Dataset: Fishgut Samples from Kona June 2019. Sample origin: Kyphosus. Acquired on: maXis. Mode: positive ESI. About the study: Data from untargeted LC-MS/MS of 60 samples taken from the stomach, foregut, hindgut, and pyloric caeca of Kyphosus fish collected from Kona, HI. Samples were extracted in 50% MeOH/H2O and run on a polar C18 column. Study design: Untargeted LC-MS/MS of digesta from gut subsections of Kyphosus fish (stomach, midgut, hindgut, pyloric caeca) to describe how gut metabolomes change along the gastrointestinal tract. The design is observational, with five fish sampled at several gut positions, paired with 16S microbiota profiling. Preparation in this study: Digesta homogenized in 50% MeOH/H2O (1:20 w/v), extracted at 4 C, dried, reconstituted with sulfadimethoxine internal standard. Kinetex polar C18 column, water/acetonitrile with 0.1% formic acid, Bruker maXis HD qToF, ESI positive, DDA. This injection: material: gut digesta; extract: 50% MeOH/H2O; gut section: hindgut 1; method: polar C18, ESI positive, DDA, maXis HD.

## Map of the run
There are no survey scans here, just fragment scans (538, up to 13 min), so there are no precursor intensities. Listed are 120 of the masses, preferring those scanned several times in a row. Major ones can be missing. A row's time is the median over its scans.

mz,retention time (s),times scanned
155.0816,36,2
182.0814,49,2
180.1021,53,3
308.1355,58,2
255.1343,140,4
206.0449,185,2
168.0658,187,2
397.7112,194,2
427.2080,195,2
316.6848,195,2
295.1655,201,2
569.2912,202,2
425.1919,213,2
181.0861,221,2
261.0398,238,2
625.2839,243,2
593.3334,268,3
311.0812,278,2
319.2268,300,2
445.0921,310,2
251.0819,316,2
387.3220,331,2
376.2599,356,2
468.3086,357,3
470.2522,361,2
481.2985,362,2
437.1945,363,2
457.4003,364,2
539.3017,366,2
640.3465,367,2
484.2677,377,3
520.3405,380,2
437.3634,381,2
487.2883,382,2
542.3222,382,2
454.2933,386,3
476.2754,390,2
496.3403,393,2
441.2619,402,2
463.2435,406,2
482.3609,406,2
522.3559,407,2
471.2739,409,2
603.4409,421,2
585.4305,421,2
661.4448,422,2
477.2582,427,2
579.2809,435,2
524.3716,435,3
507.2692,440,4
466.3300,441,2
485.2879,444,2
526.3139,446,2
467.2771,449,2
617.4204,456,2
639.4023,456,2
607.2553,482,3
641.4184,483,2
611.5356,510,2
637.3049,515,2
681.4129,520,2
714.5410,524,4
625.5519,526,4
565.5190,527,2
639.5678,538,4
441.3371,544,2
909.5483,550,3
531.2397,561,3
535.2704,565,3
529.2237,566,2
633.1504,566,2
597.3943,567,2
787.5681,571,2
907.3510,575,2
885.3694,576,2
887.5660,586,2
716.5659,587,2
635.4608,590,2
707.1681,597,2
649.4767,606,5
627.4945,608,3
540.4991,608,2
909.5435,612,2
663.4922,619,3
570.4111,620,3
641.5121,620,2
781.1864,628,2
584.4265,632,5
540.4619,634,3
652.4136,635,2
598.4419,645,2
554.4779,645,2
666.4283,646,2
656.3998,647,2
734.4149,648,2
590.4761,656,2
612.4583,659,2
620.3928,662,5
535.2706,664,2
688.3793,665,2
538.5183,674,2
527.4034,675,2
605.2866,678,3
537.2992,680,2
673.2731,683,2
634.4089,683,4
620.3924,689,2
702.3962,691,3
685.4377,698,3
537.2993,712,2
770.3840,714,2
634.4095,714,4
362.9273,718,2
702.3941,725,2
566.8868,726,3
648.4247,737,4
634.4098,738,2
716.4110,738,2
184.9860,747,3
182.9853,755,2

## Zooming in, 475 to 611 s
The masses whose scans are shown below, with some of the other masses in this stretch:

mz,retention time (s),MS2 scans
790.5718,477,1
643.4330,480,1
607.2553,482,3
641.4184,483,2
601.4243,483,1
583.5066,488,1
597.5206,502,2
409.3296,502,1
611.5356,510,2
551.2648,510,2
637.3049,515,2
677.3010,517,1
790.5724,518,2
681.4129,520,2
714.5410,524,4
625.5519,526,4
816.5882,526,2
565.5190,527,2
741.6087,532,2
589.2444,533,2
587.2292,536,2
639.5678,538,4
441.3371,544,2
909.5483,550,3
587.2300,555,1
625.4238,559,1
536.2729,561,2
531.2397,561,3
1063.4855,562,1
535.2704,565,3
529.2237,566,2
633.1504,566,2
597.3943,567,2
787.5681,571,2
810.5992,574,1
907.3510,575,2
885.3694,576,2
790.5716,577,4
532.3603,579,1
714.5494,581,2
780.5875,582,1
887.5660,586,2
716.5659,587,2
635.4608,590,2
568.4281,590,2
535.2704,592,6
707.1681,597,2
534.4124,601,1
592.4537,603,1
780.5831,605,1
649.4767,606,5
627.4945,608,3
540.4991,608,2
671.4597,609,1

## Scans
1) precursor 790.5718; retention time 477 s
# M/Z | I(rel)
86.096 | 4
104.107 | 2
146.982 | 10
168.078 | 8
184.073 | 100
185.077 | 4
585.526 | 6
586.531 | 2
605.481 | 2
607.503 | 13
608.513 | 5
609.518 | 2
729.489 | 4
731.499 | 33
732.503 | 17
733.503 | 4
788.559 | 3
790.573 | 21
Tentative composition C44H82NNaO7P+. Confidence 0.74. Likely class: Glycerophospholipids.
Peaks:
  790.573 C44H82NNaO7P+ (precursor)
  731.499 C41H73NaO7P+
  608.513 C35H72NNaO3P+
  585.526 C39H69O3+
  146.982 C2H5NaO4P+
  86.096 C5H12N+

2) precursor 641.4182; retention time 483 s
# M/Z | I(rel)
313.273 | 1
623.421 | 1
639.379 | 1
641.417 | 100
Tentative composition C35H62O8P+.

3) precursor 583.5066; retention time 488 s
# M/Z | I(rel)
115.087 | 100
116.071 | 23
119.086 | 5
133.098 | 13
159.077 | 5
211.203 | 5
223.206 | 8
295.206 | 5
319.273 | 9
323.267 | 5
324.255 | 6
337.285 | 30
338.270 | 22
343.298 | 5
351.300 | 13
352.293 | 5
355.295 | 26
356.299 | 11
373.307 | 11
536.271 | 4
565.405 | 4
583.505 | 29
Likely formula C34H66N2O5 ([M+H]+, ion C34H67N2O5+). Confidence 0.95. Likely class: Carboxylic acids and derivatives.
Possible structures for C34H66N2O5 [M+H]+ (probability):
  0.08 CCCCCCCCCCCCCC(=O)OC(CCCCCCCCCCCC)CC(=O)NC(CCCN)C(=O)O (in silico)
  0.04 5-amino-2-(8-tridecanoyloxyhexadecanoylamino)pentanoic acid, CCCCCCCCCCCCC(=O)OC(CCCCCCCC)CCCCCCC(=O)NC(CCCN)C(=O)O
  0.04 5-amino-2-(9-dodecanoyloxyheptadecanoylamino)pentanoic acid, CCCCCCCCCCCC(=O)OC(CCCCCCCC)CCCCCCCC(=O)NC(CCCN)C(=O)O
  0.84 other
Peaks:
  583.505 C34H67N2O5+ (precursor)
  373.307 C20H41N2O4+
  355.295 C20H39N2O3+
  351.300 C21H39N2O2+
  338.270 C20H36NO3+
  337.285 C20H37N2O2+
  324.255 C19H34NO3+
  295.206 C21H27O+
  223.206 C15H27O+
  159.077 C6H11N2O3+
  133.098 C5H13N2O2+
  119.086 C9H11+
  116.071 C5H10NO2+
  115.087 C5H11N2O+

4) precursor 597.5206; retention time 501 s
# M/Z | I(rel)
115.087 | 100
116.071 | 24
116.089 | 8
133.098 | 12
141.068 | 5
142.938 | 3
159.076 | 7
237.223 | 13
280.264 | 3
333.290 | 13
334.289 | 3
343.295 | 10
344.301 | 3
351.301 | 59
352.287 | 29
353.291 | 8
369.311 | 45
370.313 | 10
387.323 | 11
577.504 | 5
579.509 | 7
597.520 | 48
Likely formula C35H68N2O5 ([M+H]+, ion C35H69N2O5+). Confidence 0.98. Likely class: Carboxylic acids and derivatives.
Possible structures for C35H68N2O5 [M+H]+ (probability):
  0.16 CCCCCCCCCCCCCC(=O)OC(CCCCCCCCCCCCC)CC(=O)NC(CCCN)C(=O)O (in silico)
  0.84 other
Peaks:
  579.509 C35H67N2O4+
  387.323 C21H43N2O4+
  369.311 C21H41N2O3+
  351.301 C21H39N2O2+
  343.295 C19H39N2O3+
  159.076 C6H11N2O3+
  133.098 C5H13N2O2+
  116.071 C5H10NO2+
  115.087 C5H11N2O+

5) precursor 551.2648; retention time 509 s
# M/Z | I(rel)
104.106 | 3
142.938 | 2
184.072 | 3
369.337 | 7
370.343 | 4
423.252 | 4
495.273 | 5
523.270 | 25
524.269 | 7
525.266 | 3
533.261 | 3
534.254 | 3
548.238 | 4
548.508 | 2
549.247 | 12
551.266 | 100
Neutral losses: CO to 523.270. Low-mass fragments fit 104.106 C5H14NO+.

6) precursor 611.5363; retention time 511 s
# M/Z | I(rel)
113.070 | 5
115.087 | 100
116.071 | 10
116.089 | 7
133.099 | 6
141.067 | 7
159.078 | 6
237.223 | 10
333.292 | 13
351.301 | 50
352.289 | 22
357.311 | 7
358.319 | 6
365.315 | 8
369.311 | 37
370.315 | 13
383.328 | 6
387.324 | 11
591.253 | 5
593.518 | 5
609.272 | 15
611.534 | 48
Likely formula C36H70N2O5 ([M+H]+, ion C36H71N2O5+). Confidence 0.97. Likely class: Carboxylic acids and derivatives.
Possible structures for C36H70N2O5 [M+H]+ (probability):
  0.08 CCCCCCCCCCCCCC(CC(=O)NC(CCCN)C(=O)O)OC(=O)CCCCCCCCCCCC(C)C (in silico)
  0.03 CCCCCCCCCCCCCCC(=O)OC(CCCCCCCCCCCCC)CC(=O)NC(CCCN)C(=O)O (in silico)
  0.03 CC(C)CCCCCCCCCCCC(=O)OC(CCCCCCCCCCC(C)C)CC(=O)NC(CCCN)C(=O)O (in silico)
  0.86 other
Peaks:
  611.534 C36H71N2O5+ (precursor)
  383.328 C22H43N2O3+
  369.311 C21H41N2O3+
  365.315 C22H41N2O2+
  357.311 C20H41N2O3+
  351.301 C21H39N2O2+
  116.071 C5H10NO2+
  115.087 C5H11N2O+
  113.070 C5H9N2O+

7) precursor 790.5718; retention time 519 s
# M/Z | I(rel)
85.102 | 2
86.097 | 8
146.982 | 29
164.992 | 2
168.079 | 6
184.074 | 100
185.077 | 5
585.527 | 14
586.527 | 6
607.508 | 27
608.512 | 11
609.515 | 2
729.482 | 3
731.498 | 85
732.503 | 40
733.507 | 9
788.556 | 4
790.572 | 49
Tentative composition C44H82NNaO7P+. Confidence 0.74. Likely class: Glycerophospholipids.
Peaks:
  790.572 C44H82NNaO7P+ (precursor)
  731.498 C41H73NaO7P+
  146.982 C2H5NaO4P+
  86.097 C5H12N+

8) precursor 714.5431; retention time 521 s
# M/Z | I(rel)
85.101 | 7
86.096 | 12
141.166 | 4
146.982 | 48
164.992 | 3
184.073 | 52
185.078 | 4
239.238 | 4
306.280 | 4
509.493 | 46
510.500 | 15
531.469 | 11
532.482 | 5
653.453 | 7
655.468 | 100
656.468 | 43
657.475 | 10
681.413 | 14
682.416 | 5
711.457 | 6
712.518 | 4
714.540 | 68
Probably PC O-30:0, C38H78NO7P, as [M+Na]+. Confidence 0.83.
Peaks:
  714.540 C38H78NNaO7P+ (precursor)
  655.468 C35H69NaO7P+
  509.493 C33H65O3+
  306.280 C20H36NO+
  146.982 C2H5NaO4P+
  86.096 C5H12N+
  85.101 C6H13+

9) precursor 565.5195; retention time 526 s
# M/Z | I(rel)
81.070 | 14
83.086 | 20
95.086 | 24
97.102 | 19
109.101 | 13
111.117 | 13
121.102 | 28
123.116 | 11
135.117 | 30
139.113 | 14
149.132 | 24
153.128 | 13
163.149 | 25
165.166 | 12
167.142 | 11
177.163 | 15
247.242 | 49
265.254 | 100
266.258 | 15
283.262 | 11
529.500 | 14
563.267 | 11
Ion formula C36H69O4+; adduct and structure open. Confidence 1.00. Likely class: Fatty Acyls.
Peaks:
  529.500 C36H65O2+
  265.254 C18H33O+
  247.242 C18H31+
  167.142 C11H19O+
  163.149 C12H19+
  153.128 C10H17O+
  149.132 C11H17+
  139.113 C9H15O+
  135.117 C10H15+
  111.117 C8H15+
  109.101 C8H13+
  97.102 C7H13+
  95.086 C7H11+
  83.086 C6H11+
  81.070 C6H9+

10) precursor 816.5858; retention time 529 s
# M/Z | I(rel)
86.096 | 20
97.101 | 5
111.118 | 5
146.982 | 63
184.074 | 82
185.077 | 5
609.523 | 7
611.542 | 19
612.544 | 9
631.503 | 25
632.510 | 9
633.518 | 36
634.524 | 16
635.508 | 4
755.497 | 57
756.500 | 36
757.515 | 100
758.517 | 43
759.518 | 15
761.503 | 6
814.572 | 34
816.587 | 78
Probably PC O-38:5, C46H84NO7P, as [M+Na]+. Confidence 0.81.
Peaks:
  816.587 C46H84NNaO7P+ (precursor)
  757.515 C43H75NaO7P+
  631.503 C34H73NaO6P+
  146.982 C2H5NaO4P+
  97.101 C7H13+
  86.096 C5H12N+

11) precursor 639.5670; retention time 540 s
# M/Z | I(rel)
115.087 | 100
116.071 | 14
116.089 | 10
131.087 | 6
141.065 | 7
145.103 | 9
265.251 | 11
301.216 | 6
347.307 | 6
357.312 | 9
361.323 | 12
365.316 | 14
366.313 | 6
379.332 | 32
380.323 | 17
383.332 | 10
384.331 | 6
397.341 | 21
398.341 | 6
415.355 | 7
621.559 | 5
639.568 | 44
Likely formula C38H74N2O5 ([M+H]+, ion C38H75N2O5+). Confidence 0.95. Likely class: Carboxylic acids and derivatives.
Possible structures for C38H74N2O5 [M+H]+ (probability):
  0.11 CCCCCCCCCCCCCCC(=O)OC(CCCCCCCCC)CCCCCCCC(=O)NC(CCCN)C(=O)O
  0.04 CCCCCCCCCCCCCCCC(CC(=O)NC(CCCN)C(=O)O)OC(=O)CCCCCCCCCCCC(C)C (in silico)
  0.85 other
Peaks:
  639.568 C38H75N2O5+ (precursor)
  397.341 C23H45N2O3+
  379.332 C23H43N2O2+
  365.316 C22H41N2O2+
  357.312 C20H41N2O3+
  347.307 C22H39N2O+
  301.216 C20H29O2+
  141.065 C6H9N2O2+
  116.071 C5H10NO2+
  115.087 C5H11N2O+

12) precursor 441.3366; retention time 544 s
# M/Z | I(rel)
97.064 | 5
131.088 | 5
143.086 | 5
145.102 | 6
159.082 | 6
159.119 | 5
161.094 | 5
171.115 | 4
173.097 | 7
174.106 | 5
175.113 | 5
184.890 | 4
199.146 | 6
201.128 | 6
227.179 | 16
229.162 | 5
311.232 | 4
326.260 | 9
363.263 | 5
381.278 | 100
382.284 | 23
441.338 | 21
Tentative composition C29H45O3+. Confidence 0.80.
Possible structures for C29H44O3 [M+H]+ (probability):
  0.08 CC(=O)OCC(C)CCCC(C)C1CCC2C3C=CC4=CC(=O)CCC4(C)C3CCC12C
  0.04 COC(C)(C)C(C)(O)CC=C(C)C1CCC2C3C=CC4=CC(=O)CCC4(C)C3CCC12C
  0.88 other
Peaks:
  441.338 C29H45O3+ (precursor)
  381.278 C26H37O2+
  227.179 C17H23+
  201.128 C14H17O+
  175.113 C12H15O+
  173.097 C12H13O+
  143.086 C11H11+
  97.064 C6H9O+

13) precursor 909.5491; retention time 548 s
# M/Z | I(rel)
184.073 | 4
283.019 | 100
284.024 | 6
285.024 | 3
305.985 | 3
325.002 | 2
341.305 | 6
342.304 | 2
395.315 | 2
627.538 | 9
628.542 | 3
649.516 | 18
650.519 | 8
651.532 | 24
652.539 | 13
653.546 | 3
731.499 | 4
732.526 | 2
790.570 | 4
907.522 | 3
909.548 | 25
Likely formula C47H83O13P ([M+Na]+, ion C47H83NaO13P+). Confidence 0.81. Likely class: Glycerophospholipids.
Peaks:
  909.548 C47H83NaO13P+ (precursor)
  341.305 C21H41O3+
  283.019 C6H13NaO9P+

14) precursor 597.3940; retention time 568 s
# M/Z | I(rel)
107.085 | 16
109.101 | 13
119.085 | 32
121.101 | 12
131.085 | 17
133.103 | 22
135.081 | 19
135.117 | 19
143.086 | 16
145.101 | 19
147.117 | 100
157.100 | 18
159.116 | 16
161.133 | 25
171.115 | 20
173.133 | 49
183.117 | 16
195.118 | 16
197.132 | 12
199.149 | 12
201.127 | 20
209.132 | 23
Ion formula C40H53O4+; adduct and structure open. Confidence 1.00. Likely class: Prenol lipids.
Peaks:
  209.132 C16H17+
  201.127 C14H17O+
  199.149 C15H19+
  197.132 C15H17+
  195.118 C15H15+
  183.117 C14H15+
  173.133 C13H17+
  161.133 C12H17+
  157.100 C12H13+
  147.117 C11H15+
  145.101 C11H13+
  143.086 C11H11+
  135.117 C10H15+
  135.081 C9H11O+
  131.085 C10H11+
  121.101 C9H13+
  119.085 C9H11+
  109.101 C8H13+

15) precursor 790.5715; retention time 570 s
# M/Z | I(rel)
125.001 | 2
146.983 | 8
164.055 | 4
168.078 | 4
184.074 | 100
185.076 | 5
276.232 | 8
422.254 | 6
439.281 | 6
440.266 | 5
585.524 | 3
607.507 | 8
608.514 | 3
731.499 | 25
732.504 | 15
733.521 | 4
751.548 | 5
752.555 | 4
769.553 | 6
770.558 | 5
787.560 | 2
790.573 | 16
Tentative composition C44H82NNaO7P+. Confidence 0.74. Likely class: Glycerophospholipids.
Peaks:
  790.573 C44H82NNaO7P+ (precursor)
  752.555 C41H80NNaO7P+
  732.504 C41H74NaO7P+•
  731.499 C41H73NaO7P+
  276.232 C18H30NO+
  146.983 C2H5NaO4P+

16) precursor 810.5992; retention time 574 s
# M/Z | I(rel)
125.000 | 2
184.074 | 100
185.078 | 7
Lipid: PC 38:4 (C46H84NO8P, [M+H]+). Only the total of carbons and double bonds is known.
Peaks:
  184.074 C5H15NO4P+

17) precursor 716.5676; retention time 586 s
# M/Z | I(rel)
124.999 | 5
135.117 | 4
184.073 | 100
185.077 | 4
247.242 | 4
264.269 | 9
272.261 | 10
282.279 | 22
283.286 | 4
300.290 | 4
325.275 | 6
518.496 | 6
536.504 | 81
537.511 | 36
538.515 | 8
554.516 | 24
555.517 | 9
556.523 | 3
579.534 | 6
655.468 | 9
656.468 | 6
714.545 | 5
Neutral losses: C6H10O5 to 554.516, C6H12O6 to 536.504.

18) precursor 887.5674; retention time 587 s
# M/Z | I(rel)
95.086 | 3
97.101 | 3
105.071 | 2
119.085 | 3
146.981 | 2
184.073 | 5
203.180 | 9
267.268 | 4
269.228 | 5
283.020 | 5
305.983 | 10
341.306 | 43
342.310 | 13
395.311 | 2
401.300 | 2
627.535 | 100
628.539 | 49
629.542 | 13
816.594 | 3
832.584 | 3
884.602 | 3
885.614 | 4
Likely formula C47H83O13P ([M+H]+, ion C47H84O13P+). Confidence 0.97. Likely class: Glycerophospholipids.
Peaks:
  627.535 C41H71O4+
  341.306 C21H41O3+
  203.180 C15H23+

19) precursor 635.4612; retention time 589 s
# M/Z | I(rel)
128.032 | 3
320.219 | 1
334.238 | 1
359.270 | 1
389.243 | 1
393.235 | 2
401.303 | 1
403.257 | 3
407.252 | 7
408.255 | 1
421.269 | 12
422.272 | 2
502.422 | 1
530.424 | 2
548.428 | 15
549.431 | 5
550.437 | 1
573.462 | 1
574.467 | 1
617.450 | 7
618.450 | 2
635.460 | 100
Likely formula C34H64N2O7 ([M+Na]+, ion C34H64N2NaO7+). Confidence 0.96. Likely class: Carboxylic acids and derivatives.
Possible structures for C34H64N2O7 [M+Na]+ (probability):
  0.07 CC(C)CCCCCCCCCCC(CC(=O)NCC(=O)NC(CO)C(=O)O)OC(=O)CCCCCCCCCC(C)C (in silico)
  0.06 CCCCCCCCCCCCC(=O)OC(CCCCCCCC)CCCCCCC(=O)NCC(=O)NC(CO)C(=O)O
  0.04 CC(C)CCCCCCCCCCC(=O)OC(CCCCCCCCCC(C)C)CC(=O)NCC(=O)NC(CO)C(=O)O (in silico)
  0.04 CCCCCCCCCCCCCC(=O)OC(CCCCCCC)CCCCCCC(=O)NCC(=O)NC(CO)C(=O)O
  0.79 other
Peaks:
  635.460 C34H64N2NaO7+ (precursor)
  617.450 C34H62N2NaO6+
  573.462 C33H62N2NaO4+
  548.428 C31H59NNaO5+
  502.422 C30H57NNaO3+
  421.269 C21H38N2NaO5+
  407.252 C20H36N2NaO5+
  403.257 C21H36N2NaO4+
  401.303 C24H42NaO3+
  334.238 C20H32NO3+
  320.219 C17H31NNaO3+
  128.032 C3H7NNaO3+

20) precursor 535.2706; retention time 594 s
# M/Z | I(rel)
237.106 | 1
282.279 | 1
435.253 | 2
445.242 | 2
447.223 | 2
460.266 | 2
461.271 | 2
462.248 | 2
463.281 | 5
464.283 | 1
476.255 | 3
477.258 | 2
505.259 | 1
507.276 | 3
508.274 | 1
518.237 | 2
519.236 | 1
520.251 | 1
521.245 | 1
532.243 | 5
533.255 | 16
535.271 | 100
Neutral losses: CO to 507.276, C2H2O3 to 461.271.

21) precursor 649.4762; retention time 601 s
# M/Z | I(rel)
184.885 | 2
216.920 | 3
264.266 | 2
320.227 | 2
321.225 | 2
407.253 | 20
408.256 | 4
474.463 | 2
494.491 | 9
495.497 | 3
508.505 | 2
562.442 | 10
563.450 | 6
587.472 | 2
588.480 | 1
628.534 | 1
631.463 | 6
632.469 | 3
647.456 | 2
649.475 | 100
Likely formula C35H66N2O7 ([M+Na]+, ion C35H66N2NaO7+). Confidence 0.92. Likely class: Carboxylic acids and derivatives. This scan alone may not settle the call.
Possible structures for C35H66N2O7 [M+Na]+ (probability):
  0.08 CCCCCCCCCCCCCCC(=O)OC(CCCCCCC)CCCCCCC(=O)NCC(=O)NC(CO)C(=O)O
  0.06 CC(C)CCCCCCCCCCCC(=O)OC(CCCCCCCCCC(C)C)CC(=O)NCC(=O)NC(CO)C(=O)O (in silico)
  0.06 NAGlySer 14:0/16:0, CCCCCCCCCCCCCC(=O)OC(CCCCCCCC)CCCCCCC(=O)NCC(=O)NC(CO)C(=O)O
  0.04 CC(C)CCCCCCCCCCC(=O)OC(CCCCCCCCCCC(C)C)CC(=O)NCC(=O)NC(CO)C(=O)O (in silico)
  0.76 other
Peaks:
  649.475 C35H66N2NaO7+ (precursor)
  562.442 C32H61NNaO5+
  474.463 C30H61NNaO+
  407.253 C20H36N2NaO5+
  264.266 C16H35NNa+

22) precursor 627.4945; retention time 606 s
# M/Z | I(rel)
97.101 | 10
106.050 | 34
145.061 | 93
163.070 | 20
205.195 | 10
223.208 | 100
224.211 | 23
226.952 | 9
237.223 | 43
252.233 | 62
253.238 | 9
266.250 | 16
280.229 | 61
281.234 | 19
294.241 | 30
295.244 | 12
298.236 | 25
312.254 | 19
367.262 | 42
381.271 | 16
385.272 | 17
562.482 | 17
Elutes with scan 21, and together they fit one molecule, C35H66N2O7, as [M+Na]+ there and [M+H]+ here. That would make the ion C35H67N2O7+.

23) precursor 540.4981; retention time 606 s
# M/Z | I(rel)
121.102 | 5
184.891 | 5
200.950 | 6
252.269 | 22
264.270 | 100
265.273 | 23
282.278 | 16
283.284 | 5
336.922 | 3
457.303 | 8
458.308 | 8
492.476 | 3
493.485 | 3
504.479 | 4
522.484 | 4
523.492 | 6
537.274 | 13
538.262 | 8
Ion formula C33H66NO4+; adduct and structure open.

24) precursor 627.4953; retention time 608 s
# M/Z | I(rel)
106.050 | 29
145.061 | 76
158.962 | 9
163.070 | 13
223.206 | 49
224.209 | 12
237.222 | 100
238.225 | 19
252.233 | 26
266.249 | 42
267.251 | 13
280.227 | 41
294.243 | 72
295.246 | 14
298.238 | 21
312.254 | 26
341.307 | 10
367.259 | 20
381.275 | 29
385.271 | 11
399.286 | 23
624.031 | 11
Appears at about the same time as scan 21, and together they fit one molecule, C35H66N2O7, as [M+Na]+ there and [M+H]+ here. That would make the ion C35H67N2O7+.
Possible structures for C35H66N2O7 [M+H]+ (probability):
  0.10 NAGlySer 14:0/16:0, CCCCCCCCCCCCCC(=O)OC(CCCCCCCC)CCCCCCC(=O)NCC(=O)NC(CO)C(=O)O
  0.05 CC(C)CCCCCCCCCCC(=O)OC(CCCCCCCCCCC(C)C)CC(=O)NCC(=O)NC(CO)C(=O)O (in silico)
  0.04 CCCCCCCCCCCCCCC(=O)OC(CCCCCCC)CCCCCCC(=O)NCC(=O)NC(CO)C(=O)O
  0.04 CCCCCCCCCCCCCC(=O)OC(CCCCCCCCCCCCC)CC(=O)NCC(=O)NC(CO)C(=O)O (in silico)
  0.77 other
Peaks:
  399.286 C21H39N2O5+
  385.271 C20H37N2O5+
  381.275 C21H37N2O4+
  367.259 C20H35N2O4+
  341.307 C24H39N+•
  312.254 C18H34NO3+
  298.238 C17H32NO3+
  294.243 C18H32NO2+
  280.227 C17H30NO2+
  252.233 C16H30NO+
  237.222 C16H29O+
  223.206 C15H27O+
  145.061 C5H9N2O3+
  106.050 C3H8NO3+

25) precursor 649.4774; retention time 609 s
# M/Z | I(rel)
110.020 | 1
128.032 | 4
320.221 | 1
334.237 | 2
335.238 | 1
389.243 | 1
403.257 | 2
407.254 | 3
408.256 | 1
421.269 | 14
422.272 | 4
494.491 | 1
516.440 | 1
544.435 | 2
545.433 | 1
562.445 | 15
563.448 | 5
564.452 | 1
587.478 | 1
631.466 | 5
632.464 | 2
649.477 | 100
Likely formula C35H66N2O7 ([M+Na]+, ion C35H66N2NaO7+). Confidence 0.98. Likely class: Carboxylic acids and derivatives.
Possible structures for C35H66N2O7 [M+Na]+ (probability):
  0.09 CCCCCCCCCCCCCCC(=O)OC(CCCCCCC)CCCCCCC(=O)NCC(=O)NC(CO)C(=O)O
  0.07 CC(C)CCCCCCCCCCCC(=O)OC(CCCCCCCCCC(C)C)CC(=O)NCC(=O)NC(CO)C(=O)O (in silico)
  0.07 NAGlySer 14:0/16:0, CCCCCCCCCCCCCC(=O)OC(CCCCCCCC)CCCCCCC(=O)NCC(=O)NC(CO)C(=O)O
  0.05 CC(C)CCCCCCCCCCC(=O)OC(CCCCCCCCCCC(C)C)CC(=O)NCC(=O)NC(CO)C(=O)O (in silico)
  0.72 other
Peaks:
  649.477 C35H66N2NaO7+ (precursor)
  631.466 C35H64N2NaO6+
  587.478 C34H64N2NaO4+
  421.269 C21H38N2NaO5+
  403.257 C21H36N2NaO4+
  334.237 C20H32NO3+
  128.032 C3H7NNaO3+

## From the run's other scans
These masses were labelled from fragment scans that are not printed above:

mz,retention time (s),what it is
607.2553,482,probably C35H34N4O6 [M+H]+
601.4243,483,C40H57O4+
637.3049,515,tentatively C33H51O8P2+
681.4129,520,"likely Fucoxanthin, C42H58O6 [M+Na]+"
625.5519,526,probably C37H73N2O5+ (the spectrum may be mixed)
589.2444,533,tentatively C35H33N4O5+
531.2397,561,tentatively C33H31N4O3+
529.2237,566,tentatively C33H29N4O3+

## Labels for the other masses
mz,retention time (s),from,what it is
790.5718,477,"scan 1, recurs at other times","tentatively C44H82NNaO7P+ (perhaps background, or a peak's tail)"
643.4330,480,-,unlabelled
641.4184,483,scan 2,tentatively C35H62O8P+
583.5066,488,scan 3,probably C34H66N2O5 [M+H]+
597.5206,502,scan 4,probably C35H68N2O5 [M+H]+
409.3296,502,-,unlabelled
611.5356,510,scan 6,probably C36H70N2O5 [M+H]+
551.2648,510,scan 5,unlabelled
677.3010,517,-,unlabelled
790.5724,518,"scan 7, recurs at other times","tentatively C44H82NNaO7P+ (perhaps background, or a peak's tail)"
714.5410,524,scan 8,"likely PC O-30:0, C38H78NO7P [M+Na]+"
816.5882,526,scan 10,"likely PC O-38:5, C46H84NO7P [M+Na]+"
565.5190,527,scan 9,C36H69O4+
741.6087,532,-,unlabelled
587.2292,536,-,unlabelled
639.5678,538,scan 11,probably C38H74N2O5 [M+H]+
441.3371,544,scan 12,tentatively C29H45O3+
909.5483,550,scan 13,probably C47H83O13P [M+Na]+
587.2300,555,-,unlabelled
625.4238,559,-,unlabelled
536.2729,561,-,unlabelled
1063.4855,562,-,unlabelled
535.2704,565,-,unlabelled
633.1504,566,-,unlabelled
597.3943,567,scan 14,C40H53O4+
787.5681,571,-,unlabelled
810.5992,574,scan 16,"PC 38:4, C46H84NO8P [M+H]+"
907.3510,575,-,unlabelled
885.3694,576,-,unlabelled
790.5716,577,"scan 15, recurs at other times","tentatively C44H82NNaO7P+ (perhaps background, or a peak's tail)"
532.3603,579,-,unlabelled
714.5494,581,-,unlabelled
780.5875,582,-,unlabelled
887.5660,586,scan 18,probably C47H83O13P [M+H]+
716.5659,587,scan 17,unlabelled
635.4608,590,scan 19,probably C34H64N2O7 [M+Na]+
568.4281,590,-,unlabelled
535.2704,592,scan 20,unlabelled
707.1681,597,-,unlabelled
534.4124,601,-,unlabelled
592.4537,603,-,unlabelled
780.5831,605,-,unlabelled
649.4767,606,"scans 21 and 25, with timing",probably [M+Na]+ of the molecule that gives 627.4945 (C35H66N2O7)
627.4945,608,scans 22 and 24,probably C35H66N2O7 [M+H]+
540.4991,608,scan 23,probably C33H66NO4+
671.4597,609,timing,probably [M+2Na-H]+ of the molecule that gives 627.4945 (C35H66N2O7)

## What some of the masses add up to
- At 608 s, 3 masses probably come from one molecule, C35H66N2O7: 627.4945 [M+H]+, 649.4767 [M+Na]+ and 671.4597 [M+2Na-H]+.